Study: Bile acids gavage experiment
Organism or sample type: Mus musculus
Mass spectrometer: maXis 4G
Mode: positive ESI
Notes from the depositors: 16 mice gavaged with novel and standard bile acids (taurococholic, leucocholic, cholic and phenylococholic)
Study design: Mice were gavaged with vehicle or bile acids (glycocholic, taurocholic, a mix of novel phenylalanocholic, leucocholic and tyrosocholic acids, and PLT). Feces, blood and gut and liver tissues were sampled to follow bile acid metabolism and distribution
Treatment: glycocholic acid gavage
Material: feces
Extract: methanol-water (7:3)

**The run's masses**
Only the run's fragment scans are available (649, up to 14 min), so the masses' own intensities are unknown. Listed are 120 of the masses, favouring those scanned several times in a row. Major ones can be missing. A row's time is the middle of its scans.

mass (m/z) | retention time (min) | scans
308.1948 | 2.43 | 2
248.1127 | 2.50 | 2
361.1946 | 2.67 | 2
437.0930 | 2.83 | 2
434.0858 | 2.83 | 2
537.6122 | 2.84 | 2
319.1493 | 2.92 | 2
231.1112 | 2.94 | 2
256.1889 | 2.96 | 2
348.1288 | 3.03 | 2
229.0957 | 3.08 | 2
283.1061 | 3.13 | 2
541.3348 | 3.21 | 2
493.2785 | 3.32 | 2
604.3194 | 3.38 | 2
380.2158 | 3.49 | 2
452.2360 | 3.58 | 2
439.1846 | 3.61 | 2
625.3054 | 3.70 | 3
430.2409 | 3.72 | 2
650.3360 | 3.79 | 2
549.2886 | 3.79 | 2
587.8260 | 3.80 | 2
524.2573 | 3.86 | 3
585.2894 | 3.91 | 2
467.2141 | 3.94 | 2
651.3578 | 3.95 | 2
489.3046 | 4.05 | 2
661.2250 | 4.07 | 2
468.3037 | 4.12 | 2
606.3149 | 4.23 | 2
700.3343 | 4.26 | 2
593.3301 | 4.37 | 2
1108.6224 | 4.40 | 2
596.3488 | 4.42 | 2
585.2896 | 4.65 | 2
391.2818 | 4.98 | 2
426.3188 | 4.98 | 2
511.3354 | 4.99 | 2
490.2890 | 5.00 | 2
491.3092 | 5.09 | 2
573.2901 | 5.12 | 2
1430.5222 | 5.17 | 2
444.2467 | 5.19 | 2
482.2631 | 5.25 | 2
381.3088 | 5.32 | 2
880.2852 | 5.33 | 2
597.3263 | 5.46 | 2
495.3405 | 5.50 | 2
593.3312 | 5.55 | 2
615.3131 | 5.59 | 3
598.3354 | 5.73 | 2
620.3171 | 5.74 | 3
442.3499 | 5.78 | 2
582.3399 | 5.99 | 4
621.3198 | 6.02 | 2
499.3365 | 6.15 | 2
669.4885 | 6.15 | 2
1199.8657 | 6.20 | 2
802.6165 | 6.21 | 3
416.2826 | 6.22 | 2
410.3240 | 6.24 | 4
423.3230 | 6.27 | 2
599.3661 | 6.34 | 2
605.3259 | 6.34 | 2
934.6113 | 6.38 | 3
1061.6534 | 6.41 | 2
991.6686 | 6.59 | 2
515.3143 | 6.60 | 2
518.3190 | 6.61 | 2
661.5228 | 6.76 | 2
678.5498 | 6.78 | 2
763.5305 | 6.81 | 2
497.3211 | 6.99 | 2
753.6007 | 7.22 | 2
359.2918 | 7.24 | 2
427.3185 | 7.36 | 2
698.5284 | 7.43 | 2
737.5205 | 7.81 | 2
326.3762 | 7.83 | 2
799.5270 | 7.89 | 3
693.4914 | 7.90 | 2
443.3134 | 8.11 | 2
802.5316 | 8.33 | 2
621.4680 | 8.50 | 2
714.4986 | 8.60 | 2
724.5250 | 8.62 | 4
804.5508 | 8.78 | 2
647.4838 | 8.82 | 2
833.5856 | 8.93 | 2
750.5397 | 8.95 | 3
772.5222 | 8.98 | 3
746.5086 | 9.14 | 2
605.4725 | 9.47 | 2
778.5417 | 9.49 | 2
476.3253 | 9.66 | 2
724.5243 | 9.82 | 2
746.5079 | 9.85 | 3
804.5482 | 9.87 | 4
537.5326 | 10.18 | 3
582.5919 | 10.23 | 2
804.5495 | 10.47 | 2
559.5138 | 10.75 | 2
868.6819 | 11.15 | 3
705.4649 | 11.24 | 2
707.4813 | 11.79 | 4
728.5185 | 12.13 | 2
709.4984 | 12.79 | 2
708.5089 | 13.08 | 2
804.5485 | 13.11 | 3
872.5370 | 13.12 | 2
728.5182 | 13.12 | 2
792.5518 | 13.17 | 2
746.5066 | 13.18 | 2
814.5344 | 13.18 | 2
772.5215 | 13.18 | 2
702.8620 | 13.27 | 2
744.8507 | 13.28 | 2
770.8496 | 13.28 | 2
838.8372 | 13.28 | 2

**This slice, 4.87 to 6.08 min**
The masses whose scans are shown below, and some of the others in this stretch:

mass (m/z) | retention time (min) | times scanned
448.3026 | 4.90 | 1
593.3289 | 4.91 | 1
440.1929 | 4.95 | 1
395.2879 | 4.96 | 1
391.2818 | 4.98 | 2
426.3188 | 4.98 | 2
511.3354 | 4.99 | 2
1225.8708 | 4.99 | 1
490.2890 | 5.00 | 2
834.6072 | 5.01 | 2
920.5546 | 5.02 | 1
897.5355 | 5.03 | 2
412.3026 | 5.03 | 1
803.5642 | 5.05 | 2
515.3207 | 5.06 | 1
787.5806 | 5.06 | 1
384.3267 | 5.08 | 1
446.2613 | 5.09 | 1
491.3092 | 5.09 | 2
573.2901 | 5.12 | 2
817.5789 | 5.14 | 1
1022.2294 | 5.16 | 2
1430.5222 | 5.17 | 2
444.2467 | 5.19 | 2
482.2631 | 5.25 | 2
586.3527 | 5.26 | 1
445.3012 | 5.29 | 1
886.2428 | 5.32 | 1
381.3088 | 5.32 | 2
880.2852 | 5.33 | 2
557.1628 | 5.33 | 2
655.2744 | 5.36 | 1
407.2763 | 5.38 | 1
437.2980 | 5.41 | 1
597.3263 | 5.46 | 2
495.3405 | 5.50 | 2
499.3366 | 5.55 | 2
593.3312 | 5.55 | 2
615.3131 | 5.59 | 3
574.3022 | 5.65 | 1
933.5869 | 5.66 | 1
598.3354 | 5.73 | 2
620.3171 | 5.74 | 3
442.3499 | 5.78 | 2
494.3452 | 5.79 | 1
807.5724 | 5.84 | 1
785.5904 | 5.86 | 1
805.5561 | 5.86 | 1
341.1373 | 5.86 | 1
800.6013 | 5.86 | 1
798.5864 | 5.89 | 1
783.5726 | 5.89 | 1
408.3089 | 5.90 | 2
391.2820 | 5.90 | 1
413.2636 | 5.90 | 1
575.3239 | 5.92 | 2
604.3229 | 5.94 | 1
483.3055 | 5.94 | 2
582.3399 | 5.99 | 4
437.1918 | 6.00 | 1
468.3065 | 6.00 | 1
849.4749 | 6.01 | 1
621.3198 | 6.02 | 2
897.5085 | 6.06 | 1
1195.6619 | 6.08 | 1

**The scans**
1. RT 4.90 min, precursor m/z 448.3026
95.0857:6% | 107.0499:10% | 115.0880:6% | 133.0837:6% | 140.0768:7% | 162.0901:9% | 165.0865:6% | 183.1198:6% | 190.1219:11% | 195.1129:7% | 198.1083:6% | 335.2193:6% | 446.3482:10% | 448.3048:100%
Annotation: Composition C26H42NO5+; not identified further. This scan alone may not settle the call.

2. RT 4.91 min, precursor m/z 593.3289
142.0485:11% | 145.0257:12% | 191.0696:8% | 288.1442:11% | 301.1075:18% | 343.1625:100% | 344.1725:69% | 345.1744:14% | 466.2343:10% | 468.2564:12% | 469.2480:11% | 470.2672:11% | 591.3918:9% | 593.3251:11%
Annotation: C33H45N4O6+; most likely C33H44N4O6 as [M+H]+. No structure assigned. Class: Tetrapyrroles and derivatives. This scan alone may not settle the call.
Ranked candidates for C33H44N4O6 [M+H]+: CCC1=C(C)C(=O)NC1CC1=NC(=Cc2[nH]c(CC3NC(=O)C(CC)C3C)c(C)c2CCC(=O)O)C(CCC(=O)O)=C1C (in silico) 10%; CCC=C(C)C(Cc1[nH]c(C=C2N=C(CC3NC(=O)C(C)=C3CC)C(C)=C2CCC(=O)O)c(CCC(=O)O)c1C)NC=O 3%; none of these 87%
Peak assignments: 468.2564 = C31H34NO3+; 288.1442 = C13H22NO6+; 191.0696 = C11H11O3+; 145.0257 = C4H5N2O4+

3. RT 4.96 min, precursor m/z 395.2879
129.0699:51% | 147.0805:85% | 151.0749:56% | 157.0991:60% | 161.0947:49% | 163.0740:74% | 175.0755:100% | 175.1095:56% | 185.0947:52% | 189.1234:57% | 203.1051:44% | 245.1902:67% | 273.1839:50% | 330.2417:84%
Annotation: Tentative composition C22H39N2O4+. May be an in-source fragment.
Peak assignments: 330.2417 = C21H32NO2+; 245.1902 = C17H25O+; 203.1051 = C13H15O2+; 189.1234 = C8H17N2O3+; 185.0947 = C13H13O+; 175.0755 = C11H11O2+; 163.0740 = C10H11O2+; 161.0947 = C11H13O+; 151.0749 = C9H11O2+; 147.0805 = C10H11O+; 129.0699 = C10H9+

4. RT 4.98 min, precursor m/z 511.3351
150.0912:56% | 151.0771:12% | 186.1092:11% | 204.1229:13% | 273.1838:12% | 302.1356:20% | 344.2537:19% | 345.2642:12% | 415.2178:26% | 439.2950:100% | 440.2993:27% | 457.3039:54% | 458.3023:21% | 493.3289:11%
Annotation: C27H47N2O7+; most likely C27H46N2O7 as [M+H]+. No structure assigned. This scan alone may not settle the call.
Peak assignments: 493.3289 = C27H45N2O6+ (loss of H2O); 457.3039 = C27H41N2O4+ (loss of 3 H2O); 439.2950 = C27H39N2O3+; 345.2642 = C19H37O5+; 273.1838 = C18H25O2+; 204.1229 = C9H18NO4+; 150.0912 = C9H12NO+

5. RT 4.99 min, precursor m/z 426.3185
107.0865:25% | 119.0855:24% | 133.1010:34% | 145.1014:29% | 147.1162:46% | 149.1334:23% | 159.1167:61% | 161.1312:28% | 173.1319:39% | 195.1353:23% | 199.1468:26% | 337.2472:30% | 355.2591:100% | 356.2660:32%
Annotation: Composition C24H44NO5+; not identified further.
Peak assignments: 199.1468 = C15H19+; 173.1319 = C13H17+; 161.1312 = C12H17+; 159.1167 = C12H15+; 149.1334 = C11H17+; 147.1162 = C11H15+; 145.1014 = C11H13+; 133.1010 = C10H13+; 119.0855 = C9H11+; 107.0865 = C8H11+

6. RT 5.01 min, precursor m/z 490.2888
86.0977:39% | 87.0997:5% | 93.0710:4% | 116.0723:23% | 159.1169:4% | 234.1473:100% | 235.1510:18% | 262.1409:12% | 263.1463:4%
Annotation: Tentative composition C26H40N3O6+. This scan alone may not settle the call.
Peak assignments: 234.1473 = C14H20NO2+; 159.1169 = C12H15+; 86.0977 = C5H12N+

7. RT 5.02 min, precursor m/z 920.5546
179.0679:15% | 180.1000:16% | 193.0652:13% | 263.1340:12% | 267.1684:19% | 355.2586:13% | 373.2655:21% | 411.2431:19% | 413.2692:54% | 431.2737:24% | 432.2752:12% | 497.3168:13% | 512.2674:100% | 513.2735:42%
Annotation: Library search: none. Formula: undetermined.

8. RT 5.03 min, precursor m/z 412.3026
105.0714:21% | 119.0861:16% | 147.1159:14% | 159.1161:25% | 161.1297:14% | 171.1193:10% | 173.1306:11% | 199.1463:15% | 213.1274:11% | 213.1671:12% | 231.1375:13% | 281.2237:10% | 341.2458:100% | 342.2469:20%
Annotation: [M+NH4]+ of C23H38O5; probably Norcholic acid, CC(CC(=O)O)C1CCC2C3C(O)CC4CC(O)CCC4(C)C3CC(O)C12C or a near isomer.
Ranked candidates for C23H38O5 [M+NH4]+: Norcholic acid, CC(CC(=O)O)C1CCC2C3C(O)CC4CC(O)CCC4(C)C3CC(O)C12C 50%; CC(CCC(=O)O)C1CCC2C1C(O)CC1C2C(O)CC2CC(O)CCC21C 8%; CC(CCC(=O)O)C1CCC2C3C(O)CC4CC(O)CCC4C3CC(O)C12C 5%; Noravicholic acid, CC(CC(=O)O)C1C(O)CC2C3C(O)CC4CC(O)CCC4(C)C3CCC21C 4%; CC(CCC(=O)O)C1C(O)CC2C1CCC1C2C(O)CC2CC(O)CCC21C 4%; none of these 29%
Peak assignments: 341.2458 = C23H33O2+; 281.2237 = C21H29+; 213.1274 = C15H17O+; 199.1463 = C15H19+; 159.1161 = C12H15+; 147.1159 = C11H15+; 119.0861 = C9H11+

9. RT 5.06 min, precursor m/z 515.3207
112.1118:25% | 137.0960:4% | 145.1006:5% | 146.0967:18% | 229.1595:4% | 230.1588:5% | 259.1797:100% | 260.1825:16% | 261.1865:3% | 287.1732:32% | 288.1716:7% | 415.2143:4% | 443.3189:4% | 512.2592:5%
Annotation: C28H43N4O5+; most likely C28H42N4O5 as [M+H]+. No structure assigned. Class: Carboxylic acids and derivatives.
Peak assignments: 288.1716 = C16H22N3O2+; 259.1797 = C16H23N2O+; 146.0967 = C10H12N+; 145.1006 = C11H13+; 137.0960 = C9H13O+; 112.1118 = C7H14N+

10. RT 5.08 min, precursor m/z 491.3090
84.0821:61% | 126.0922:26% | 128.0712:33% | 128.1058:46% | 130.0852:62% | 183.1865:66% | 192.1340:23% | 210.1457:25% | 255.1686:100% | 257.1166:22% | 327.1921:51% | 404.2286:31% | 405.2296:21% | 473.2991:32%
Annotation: Tentative composition C27H43N2O6+.
Peak assignments: 473.2991 = C27H41N2O5+ (loss of H2O); 257.1166 = C16H17O3+; 255.1686 = C13H23N2O3+; 183.1865 = C11H23N2+; 130.0852 = C6H12NO2+; 128.1058 = C7H14NO+; 128.0712 = C6H10NO2+; 126.0922 = C7H12NO+; 84.0821 = C5H10N+

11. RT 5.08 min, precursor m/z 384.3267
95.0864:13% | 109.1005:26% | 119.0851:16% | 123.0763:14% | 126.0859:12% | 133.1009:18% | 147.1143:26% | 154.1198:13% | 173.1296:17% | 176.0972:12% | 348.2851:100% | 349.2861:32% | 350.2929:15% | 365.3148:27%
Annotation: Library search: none. Formula: undetermined. Low-mass fragments fit 133.1009 C10H13+, 95.0864 C7H11+.

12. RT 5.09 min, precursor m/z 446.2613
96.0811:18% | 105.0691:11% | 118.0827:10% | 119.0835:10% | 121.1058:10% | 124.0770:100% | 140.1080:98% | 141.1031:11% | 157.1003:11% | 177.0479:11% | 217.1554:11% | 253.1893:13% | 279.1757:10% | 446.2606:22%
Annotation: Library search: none. Formula: undetermined. Low-mass fragments fit 141.1031 C7H13N2O+, 140.1080 C8H14NO+, 124.0770 C7H10NO+, 96.0811 C6H10N+.

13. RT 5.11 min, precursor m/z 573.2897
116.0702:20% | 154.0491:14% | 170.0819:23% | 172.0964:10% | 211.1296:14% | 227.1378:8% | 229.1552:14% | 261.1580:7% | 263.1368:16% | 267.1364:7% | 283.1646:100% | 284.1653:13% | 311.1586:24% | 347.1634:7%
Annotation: Tentative composition C29H41N4O8+. This scan alone may not settle the call.
Peak assignments: 347.1634 = C23H23O3+; 283.1646 = C14H23N2O4+; 267.1364 = C18H19O2+; 261.1580 = C15H21N2O2+; 229.1552 = C11H21N2O3+; 227.1378 = C11H19N2O3+; 211.1296 = C7H19N2O5+; 172.0964 = C8H14NO3+; 170.0819 = C8H12NO3+; 154.0491 = C7H8NO3+; 116.0702 = C5H10NO2+

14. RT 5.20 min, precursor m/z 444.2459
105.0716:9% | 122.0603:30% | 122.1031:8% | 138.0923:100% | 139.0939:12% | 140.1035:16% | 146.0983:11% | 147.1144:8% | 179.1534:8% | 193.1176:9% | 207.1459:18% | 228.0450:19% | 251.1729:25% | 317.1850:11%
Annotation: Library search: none. Formula: undetermined. Low-mass fragments fit 138.0923 C8H12NO+.

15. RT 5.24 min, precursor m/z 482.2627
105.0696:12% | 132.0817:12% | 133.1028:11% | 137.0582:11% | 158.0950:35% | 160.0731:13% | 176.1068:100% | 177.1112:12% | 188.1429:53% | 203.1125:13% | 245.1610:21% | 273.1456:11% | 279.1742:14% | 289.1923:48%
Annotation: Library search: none. Formula: undetermined. Low-mass fragments fit 132.0817 C9H10N+.

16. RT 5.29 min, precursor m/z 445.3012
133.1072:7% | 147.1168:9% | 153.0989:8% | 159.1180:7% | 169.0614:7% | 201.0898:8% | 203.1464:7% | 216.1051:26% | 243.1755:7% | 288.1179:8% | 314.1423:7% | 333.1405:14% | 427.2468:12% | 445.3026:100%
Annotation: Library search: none. Formula: undetermined. Low-mass fragments fit 147.1168 C11H15+.

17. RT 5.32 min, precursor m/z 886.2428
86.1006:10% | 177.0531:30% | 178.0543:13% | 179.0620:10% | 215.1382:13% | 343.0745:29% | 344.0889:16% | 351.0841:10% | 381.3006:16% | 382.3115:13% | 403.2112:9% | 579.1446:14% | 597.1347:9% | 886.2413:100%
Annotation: Tentatively COc1cc(C=CC(=O)OCC2OC(COC(C)=O)(OC3OC(COC(C)=O)C(OC(C)=O)C(O)C3OC(C)=O)C(OC(=O)C=Cc3ccc(O)c(OC)c3)C2O)ccc1O or a related isomer (C40H46O21, [M+Na]+). What was isolated is the M+1 isotope of that ion.

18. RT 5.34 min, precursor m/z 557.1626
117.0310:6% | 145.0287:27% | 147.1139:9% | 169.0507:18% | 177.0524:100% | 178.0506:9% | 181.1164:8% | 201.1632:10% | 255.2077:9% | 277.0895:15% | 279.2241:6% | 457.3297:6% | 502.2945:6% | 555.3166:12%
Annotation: Tentative composition C28H29O12+. This scan alone may not settle the call. Much of the strong signal is not assigned to this ion.

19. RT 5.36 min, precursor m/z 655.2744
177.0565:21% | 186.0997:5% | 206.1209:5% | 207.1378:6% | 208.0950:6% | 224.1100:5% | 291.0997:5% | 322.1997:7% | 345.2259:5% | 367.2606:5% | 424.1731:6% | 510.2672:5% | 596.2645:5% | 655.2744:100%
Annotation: Tentative composition C36H39N4O8+. This scan alone may not settle the call.
Peak assignments: 655.2744 = C36H39N4O8+ (precursor); 510.2672 = C33H36NO4+; 207.1378 = C13H19O2+

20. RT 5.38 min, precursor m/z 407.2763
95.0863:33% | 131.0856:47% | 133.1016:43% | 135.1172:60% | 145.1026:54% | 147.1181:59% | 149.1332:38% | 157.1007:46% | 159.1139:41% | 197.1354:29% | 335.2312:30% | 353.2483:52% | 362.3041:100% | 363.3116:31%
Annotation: C24H39O5+; most likely C24H38O5 as [M+H]+. No structure assigned.

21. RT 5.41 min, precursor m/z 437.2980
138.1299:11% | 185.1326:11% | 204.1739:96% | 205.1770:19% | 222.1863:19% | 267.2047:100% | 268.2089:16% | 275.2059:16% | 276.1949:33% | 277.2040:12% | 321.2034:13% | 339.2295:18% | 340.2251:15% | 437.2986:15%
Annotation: Tentative composition C24H41N2O5+. This scan alone may not settle the call.
Peak assignments: 437.2986 = C24H41N2O5+ (precursor); 340.2251 = C22H30NO2+; 321.2034 = C19H29O4+; 276.1949 = C17H26NO2+; 267.2047 = C15H27N2O2+; 222.1863 = C14H24NO+; 204.1739 = C14H22N+; 185.1326 = C14H17+

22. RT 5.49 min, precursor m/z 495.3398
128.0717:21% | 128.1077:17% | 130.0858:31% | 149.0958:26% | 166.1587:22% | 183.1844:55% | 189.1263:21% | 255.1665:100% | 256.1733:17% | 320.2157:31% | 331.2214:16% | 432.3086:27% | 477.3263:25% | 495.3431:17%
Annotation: Tentative composition C27H47N2O6+.
Peak assignments: 495.3431 = C27H47N2O6+ (precursor); 432.3086 = C26H42NO4+ (loss of CH5NO2); 331.2214 = C16H31N2O5+; 189.1263 = C13H17O+; 183.1844 = C11H23N2+; 166.1587 = C11H20N+; 149.0958 = C10H13O+; 130.0858 = C6H12NO2+; 128.1077 = C7H14NO+; 128.0717 = C6H10NO2+

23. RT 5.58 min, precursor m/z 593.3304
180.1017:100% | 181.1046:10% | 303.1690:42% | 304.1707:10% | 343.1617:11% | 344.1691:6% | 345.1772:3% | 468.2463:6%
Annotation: Tentatively Urobilinogen, CCC1=C(C)C(Cc2[nH]c(Cc3[nH]c(CC4NC(=O)C(C)=C4CC)c(C)c3CCC(=O)O)c(CCC(=O)O)c2C)NC1=O (C33H44N4O6, [M+H]+).
Ranked candidates for C33H44N4O6 [M+H]+: Urobilinogen, CCC1=C(C)C(Cc2[nH]c(Cc3[nH]c(CC4NC(=O)C(C)=C4CC)c(C)c3CCC(=O)O)c(CCC(=O)O)c2C)NC1=O 65%; CCC1=C(C)C(Cc2[nH]c(Cc3[nH]c(CC4NC(=O)C(CC)=C4C)c(C)c3CCC(=O)O)c(CCC(=O)O)c2C)NC1=O 6%; none of these 29%
Peak assignments: 468.2463 = C26H34N3O5+; 303.1690 = C17H23N2O3+; 180.1017 = C10H14NO2+

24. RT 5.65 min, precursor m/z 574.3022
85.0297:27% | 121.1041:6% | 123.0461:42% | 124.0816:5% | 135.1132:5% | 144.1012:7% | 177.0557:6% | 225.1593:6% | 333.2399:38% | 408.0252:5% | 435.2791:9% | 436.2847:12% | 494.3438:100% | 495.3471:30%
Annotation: C28H48NO9S+; most likely C28H47NO9S as [M+H]+. No structure assigned.
Ranked candidates for C28H47NO9S [M+H]+: C[N+](C)(C)CC(CC(=O)[O-])OC(=O)CCCCCCCCCCCCCCc1cc(O)cc(OS(=O)(=O)O)c1 (in silico) 21%; none of these 79%
Peak assignments: 494.3438 = C28H48NO6+ (loss of SO3); 435.2791 = C22H43O6S+; 333.2399 = C21H33O3+; 177.0557 = C10H9O3+; 144.1012 = C7H14NO2+; 123.0461 = C4H11O2S+; 85.0297 = C4H5O2+

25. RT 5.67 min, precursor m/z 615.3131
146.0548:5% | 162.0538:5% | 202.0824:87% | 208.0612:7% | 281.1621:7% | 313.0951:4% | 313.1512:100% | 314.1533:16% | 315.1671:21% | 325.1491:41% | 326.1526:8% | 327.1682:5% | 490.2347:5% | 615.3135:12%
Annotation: Elutes with scan 23, and together they fit one molecule, C33H44N4O6, as [M+H]+ there and [M+Na]+ here. Likely Urobilinogen, CCC1=C(C)C(Cc2[nH]c(Cc3[nH]c(CC4NC(=O)C(C)=C4CC)c(C)c3CCC(=O)O)c(CCC(=O)O)c2C)NC1=O (C33H44N4O6, [M+Na]+). Class: Tetrapyrroles and derivatives.
Ranked candidates for C33H44N4O6 [M+Na]+: Urobilinogen, CCC1=C(C)C(Cc2[nH]c(Cc3[nH]c(CC4NC(=O)C(C)=C4CC)c(C)c3CCC(=O)O)c(CCC(=O)O)c2C)NC1=O 71%; CCC1=C(C)C(Cc2[nH]c(Cc3[nH]c(CC4NC(=O)C(CC)=C4C)c(C)c3CCC(=O)O)c(CCC(=O)O)c2C)NC1=O 8%; none of these 21%
Peak assignments: 615.3135 = C33H44N4NaO6+ (precursor); 208.0612 = C10H10NO4+

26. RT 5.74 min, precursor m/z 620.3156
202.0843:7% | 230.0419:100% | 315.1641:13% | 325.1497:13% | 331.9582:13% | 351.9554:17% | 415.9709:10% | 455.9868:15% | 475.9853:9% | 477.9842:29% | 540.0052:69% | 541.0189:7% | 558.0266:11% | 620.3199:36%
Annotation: Tentative composition C25H50NO16+. This spectrum alone may not be enough to confirm it. Much of the strong signal is not assigned to this ion.

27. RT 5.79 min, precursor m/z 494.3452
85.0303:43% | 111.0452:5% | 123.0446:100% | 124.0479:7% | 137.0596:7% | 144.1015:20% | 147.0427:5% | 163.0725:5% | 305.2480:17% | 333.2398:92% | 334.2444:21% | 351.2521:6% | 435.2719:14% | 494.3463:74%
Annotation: Tentative composition C28H48NO6+. This scan alone may not settle the call.
Peak assignments: 494.3463 = C28H48NO6+ (precursor); 435.2719 = C25H39O6+ (loss of C3H9N); 351.2521 = C21H35O4+; 333.2398 = C21H33O3+; 305.2480 = C20H33O2+; 147.0427 = C9H7O2+; 144.1015 = C7H14NO2+; 137.0596 = C8H9O2+; 123.0446 = C7H7O2+; 111.0452 = C6H7O2+

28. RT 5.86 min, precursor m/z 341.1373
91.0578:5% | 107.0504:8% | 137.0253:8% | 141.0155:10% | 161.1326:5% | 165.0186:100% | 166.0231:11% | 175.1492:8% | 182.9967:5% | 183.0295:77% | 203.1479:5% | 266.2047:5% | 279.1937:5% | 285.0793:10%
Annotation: C20H21O5+; most likely C20H20O5 as [M+H]+. No structure assigned. This scan alone may not settle the call.
Ranked candidates for C20H20O5 [M+H]+: CC(C)=CCc1c(O)cc2c(c1O)C(=O)CC(c1cccc(O)c1)O2 9%; CC(C)=CCc1c(O)cc2c(c1O)C(=O)CC(c1ccccc1O)O2 5%; 8-Prenylnaringenin, CC(C)=CCc1c(O)cc(O)c2c1OC(c1ccc(O)cc1)CC2=O 3%; 6-Prenylnaringenin, CC(C)=CCc1c(O)cc2c(c1O)C(=O)CC(c1ccc(O)cc1)O2 3%; none of these 80%
Peak assignments: 183.0295 = C8H7O5+; 165.0186 = C8H5O4+; 161.1326 = C12H17+; 107.0504 = C7H7O+

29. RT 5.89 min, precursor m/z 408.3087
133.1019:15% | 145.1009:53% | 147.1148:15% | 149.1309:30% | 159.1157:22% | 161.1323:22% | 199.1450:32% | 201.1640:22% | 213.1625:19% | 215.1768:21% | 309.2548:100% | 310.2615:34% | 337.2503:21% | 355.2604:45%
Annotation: Formula C24H38O4, ion [M+NH4]+. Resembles 12-Ketolithocholic acid (C(=O)(O)CCC(C)C1CCC2C3CCC4CC(O)CCC4(C)C3CC(=O)C12C) but not peak for peak; possibly an isomer.
Peak assignments: 355.2604 = C24H35O2+ (loss of 2 H2O + NH3); 337.2503 = C24H33O+; 309.2548 = C23H33+; 213.1625 = C16H21+; 201.1640 = C15H21+; 161.1323 = C12H17+; 159.1157 = C12H15+; 149.1309 = C11H17+; 145.1009 = C11H13+; 133.1019 = C10H13+

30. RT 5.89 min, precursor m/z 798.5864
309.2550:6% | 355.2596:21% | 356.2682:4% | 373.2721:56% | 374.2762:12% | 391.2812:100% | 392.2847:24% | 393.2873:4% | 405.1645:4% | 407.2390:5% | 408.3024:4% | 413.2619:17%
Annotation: Tentatively 12-Ketolithocholic acid, CC(CCC(=O)O)C1CCC2C3CCC4CC(O)CCC4(C)C3CC(=O)C12C (C24H38O4, [2M+NH4]+). Class: Steroids and steroid derivatives. Another ion of the same compound would help confirm this.
Peak assignments: 391.2812 = C24H39O4+; 373.2721 = C24H37O3+; 355.2596 = C24H35O2+; 309.2550 = C23H33+

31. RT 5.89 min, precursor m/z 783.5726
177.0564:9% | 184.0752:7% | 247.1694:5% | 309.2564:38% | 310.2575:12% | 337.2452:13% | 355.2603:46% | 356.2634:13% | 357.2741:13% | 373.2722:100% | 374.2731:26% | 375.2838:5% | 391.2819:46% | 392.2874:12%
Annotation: Tentative composition C48H79O8+. This spectrum alone may not be enough to confirm it.
Ranked candidates for C48H78O8 [M+H]+: CC(CCC(=O)O)C1CCC2C3C(O)CC4CC(OC(=O)CCC(C)C5CCC6C7C(O)CC8CC(O)CCC8(C)C7CC(O)C56C)CCC4(C)C3CCC12C 20%; CC(CCC(=O)OC1CCC2(C)C(C1)CC(O)C1C2CC(O)C2(C)C(C(C)CCC(=O)O)CCC12)C1CCC2C3CCC4CC(O)CCC4(C)C3CC(O)C12C 5%; CC(CCC(=O)OC1CCC2(C)C(C1)CC(O)C1C2CC(O)C2(C)C(C(C)CCC(=O)O)CCC12)C1CCC2C3C(O)CC4CC(O)CCC4(C)C3CCC12C 4%; none of these 71%
Peak assignments: 391.2819 = C24H39O4+; 373.2722 = C24H37O3+; 355.2603 = C24H35O2+; 309.2564 = C23H33+; 247.1694 = C16H23O2+

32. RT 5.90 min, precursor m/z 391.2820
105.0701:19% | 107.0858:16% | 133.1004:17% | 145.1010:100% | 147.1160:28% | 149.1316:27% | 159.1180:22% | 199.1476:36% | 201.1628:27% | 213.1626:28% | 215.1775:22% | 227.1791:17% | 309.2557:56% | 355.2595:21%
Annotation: Elutes with scan 29, and together they fit one molecule, C24H38O4, as [M+NH4]+ there and [M+H]+ here. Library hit: 12-Ketolithocholic acid; C24H38O4; [M+H]+; CC(CCC(=O)O)C1CCC2C3CCC4CC(O)CCC4(C)C3CC(=O)C12C.
Peak assignments: 355.2595 = C24H35O2+ (loss of 2 H2O); 309.2557 = C23H33+; 227.1791 = C17H23+; 215.1775 = C16H23+; 213.1626 = C16H21+; 201.1628 = C15H21+; 199.1476 = C15H19+; 159.1180 = C12H15+; 149.1316 = C11H17+; 147.1160 = C11H15+; 145.1010 = C11H13+; 133.1004 = C10H13+; 107.0858 = C8H11+; 105.0701 = C8H9+

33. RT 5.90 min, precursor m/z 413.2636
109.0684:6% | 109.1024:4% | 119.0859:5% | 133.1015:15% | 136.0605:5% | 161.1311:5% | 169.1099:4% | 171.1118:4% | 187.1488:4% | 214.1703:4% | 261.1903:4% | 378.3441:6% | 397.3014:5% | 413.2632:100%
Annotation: Elutes with scan 32, and the two masses fit one molecule, C24H38O4, as [M+H]+ there and [M+Na]+ here. That would make the ion C24H38NaO4+.

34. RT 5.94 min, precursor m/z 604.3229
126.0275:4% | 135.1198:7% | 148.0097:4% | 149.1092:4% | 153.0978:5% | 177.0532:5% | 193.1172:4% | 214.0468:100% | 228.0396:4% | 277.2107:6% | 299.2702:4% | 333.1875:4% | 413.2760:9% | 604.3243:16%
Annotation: C34H47NNaO7+; most likely C34H47NO7 as [M+Na]+. No structure assigned. Class: Steroids and steroid derivatives. Another ion of the same compound would help confirm this.
Peak assignments: 604.3243 = C34H47NNaO7+ (precursor); 214.0468 = C10H9NNaO3+

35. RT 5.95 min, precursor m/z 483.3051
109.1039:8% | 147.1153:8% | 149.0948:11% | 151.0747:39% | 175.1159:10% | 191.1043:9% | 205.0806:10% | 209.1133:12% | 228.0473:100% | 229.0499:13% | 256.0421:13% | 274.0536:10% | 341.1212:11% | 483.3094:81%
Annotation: Tentative composition C28H44NaO5+. Another ion of the same compound would help confirm this.

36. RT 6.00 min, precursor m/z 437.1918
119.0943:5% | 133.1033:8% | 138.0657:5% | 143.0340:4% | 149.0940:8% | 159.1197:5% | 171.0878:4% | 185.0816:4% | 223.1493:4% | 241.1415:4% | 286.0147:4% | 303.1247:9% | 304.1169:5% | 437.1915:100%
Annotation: Tentative composition C24H30NaO6+. This scan alone may not settle the call.

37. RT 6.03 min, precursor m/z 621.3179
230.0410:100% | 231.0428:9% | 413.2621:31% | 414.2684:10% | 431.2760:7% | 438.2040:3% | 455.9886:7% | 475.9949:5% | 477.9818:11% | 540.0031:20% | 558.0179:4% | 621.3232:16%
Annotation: Tentative composition C31H50NaO11+.
Peak assignments: 621.3232 = C31H50NaO11+ (precursor); 413.2621 = C24H38NaO4+

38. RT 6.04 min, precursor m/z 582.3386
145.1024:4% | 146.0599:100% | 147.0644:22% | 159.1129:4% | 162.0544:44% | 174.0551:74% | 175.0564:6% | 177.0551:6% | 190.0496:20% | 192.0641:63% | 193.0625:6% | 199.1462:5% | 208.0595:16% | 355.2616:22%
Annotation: Elutes with scan 34, and the two masses fit one molecule, C34H47NO7, as [M+Na]+ there and [M+H]+ here. So this ion is probably C34H48NO7+.
Ranked candidates for C34H47NO7 [M+H]+: CC(CCC(=O)O)C1CCC2C3C(O)CC4CC(OC(=O)CC5C(=O)Nc6ccccc65)CCC4(C)C3CC(O)C12C (in silico) 15%; none of these 85%
Peak assignments: 355.2616 = C24H35O2+; 208.0595 = C10H10NO4+; 199.1462 = C15H19+; 192.0641 = C10H10NO3+; 190.0496 = C10H8NO3+; 177.0551 = C10H9O3+; 174.0551 = C10H8NO2+; 162.0544 = C9H8NO2+; 146.0599 = C9H8NO+

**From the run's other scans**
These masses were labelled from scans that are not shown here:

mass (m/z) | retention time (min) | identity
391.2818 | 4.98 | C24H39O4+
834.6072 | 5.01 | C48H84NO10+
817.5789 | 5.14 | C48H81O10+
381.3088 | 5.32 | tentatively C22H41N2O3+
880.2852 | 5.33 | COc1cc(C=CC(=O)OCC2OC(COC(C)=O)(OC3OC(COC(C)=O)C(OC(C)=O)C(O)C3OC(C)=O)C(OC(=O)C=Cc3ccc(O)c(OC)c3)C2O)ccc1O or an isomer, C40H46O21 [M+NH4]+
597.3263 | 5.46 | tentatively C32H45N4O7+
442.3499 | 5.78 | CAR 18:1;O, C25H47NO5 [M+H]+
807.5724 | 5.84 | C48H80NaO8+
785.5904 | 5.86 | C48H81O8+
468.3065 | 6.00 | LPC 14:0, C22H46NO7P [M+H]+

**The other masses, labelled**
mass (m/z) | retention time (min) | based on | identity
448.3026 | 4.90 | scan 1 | probably C26H42NO5+
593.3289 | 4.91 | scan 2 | probably C33H44N4O6 [M+H]+
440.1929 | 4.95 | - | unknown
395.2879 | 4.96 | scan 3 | tentatively C22H39N2O4+
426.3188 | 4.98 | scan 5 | C24H44NO5+
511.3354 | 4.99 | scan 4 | probably C27H46N2O7 [M+H]+
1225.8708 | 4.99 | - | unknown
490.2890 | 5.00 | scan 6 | tentatively C26H40N3O6+
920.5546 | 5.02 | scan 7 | unknown
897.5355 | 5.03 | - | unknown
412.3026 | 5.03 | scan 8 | likely Norcholic acid or an isomer, C23H38O5 [M+NH4]+
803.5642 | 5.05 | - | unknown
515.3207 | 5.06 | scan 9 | probably C28H42N4O5 [M+H]+
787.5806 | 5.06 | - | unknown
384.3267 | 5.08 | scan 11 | unknown
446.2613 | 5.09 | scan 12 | unknown
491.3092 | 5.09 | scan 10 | tentatively C27H43N2O6+
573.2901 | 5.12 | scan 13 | tentatively C29H41N4O8+
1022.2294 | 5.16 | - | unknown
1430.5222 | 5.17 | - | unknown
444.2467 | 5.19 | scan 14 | unknown
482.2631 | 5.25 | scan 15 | unknown
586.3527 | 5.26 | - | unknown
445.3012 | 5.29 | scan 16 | unknown
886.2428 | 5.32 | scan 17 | perhaps an isotope peak of C40H46NaO21+
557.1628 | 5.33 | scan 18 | tentatively C28H29O12+ (the spectrum may be mixed)
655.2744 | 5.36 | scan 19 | tentatively C36H39N4O8+
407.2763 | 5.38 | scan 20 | probably C24H38O5 [M+H]+
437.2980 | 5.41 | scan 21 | tentatively C24H41N2O5+
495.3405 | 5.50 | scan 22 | tentatively C27H47N2O6+
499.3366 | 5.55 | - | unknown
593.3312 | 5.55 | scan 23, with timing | probably [M+H]+ of the molecule that gives 615.3131 (likely Urobilinogen)
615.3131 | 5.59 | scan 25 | likely Urobilinogen, C33H44N4O6 [M+Na]+
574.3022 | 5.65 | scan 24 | probably C28H47NO9S [M+H]+
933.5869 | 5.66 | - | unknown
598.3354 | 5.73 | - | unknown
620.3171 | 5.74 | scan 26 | tentatively C25H50NO16+ (the spectrum may be mixed)
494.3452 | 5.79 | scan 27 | tentatively C28H48NO6+
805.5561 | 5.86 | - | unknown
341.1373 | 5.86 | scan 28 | probably C20H20O5 [M+H]+
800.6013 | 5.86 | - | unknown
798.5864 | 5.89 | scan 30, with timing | probably [2M+NH4]+ of the molecule that gives 391.2820 (putatively 12-Ketolithocholic acid)
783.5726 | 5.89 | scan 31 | tentatively C48H79O8+
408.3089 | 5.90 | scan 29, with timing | probably [M+NH4]+ of the molecule that gives 391.2820 (putatively 12-Ketolithocholic acid)
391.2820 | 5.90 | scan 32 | putatively 12-Ketolithocholic acid, C24H38O4 [M+H]+
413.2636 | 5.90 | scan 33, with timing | probably [M+Na]+ of the molecule that gives 391.2820 (putatively 12-Ketolithocholic acid)
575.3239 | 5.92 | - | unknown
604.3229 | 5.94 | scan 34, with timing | probably [M+Na]+ of the molecule that gives 582.3399 (C34H47NO7)
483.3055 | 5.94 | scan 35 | tentatively C28H44NaO5+
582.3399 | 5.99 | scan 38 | probably C34H47NO7 [M+H]+
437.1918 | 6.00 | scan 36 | tentatively C24H30NaO6+
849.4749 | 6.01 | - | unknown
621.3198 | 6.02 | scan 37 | tentatively C31H50NaO11+
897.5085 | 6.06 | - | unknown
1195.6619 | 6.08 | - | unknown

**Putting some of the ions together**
- At 5.59 min, 2 masses probably come from one molecule, likely Urobilinogen (C33H44N4O6): 615.3131 [M+Na]+ and 593.3312 [M+H]+.
- At 5.90 min, 4 masses probably come from one molecule, putatively 12-Ketolithocholic acid (C24H38O4): 391.2820 [M+H]+, 413.2636 [M+Na]+, 408.3089 [M+NH4]+ and 798.5864 [2M+NH4]+.
- At 5.99 min, 2 masses probably come from one molecule, C34H47NO7: 582.3399 [M+H]+ and 604.3229 [M+Na]+.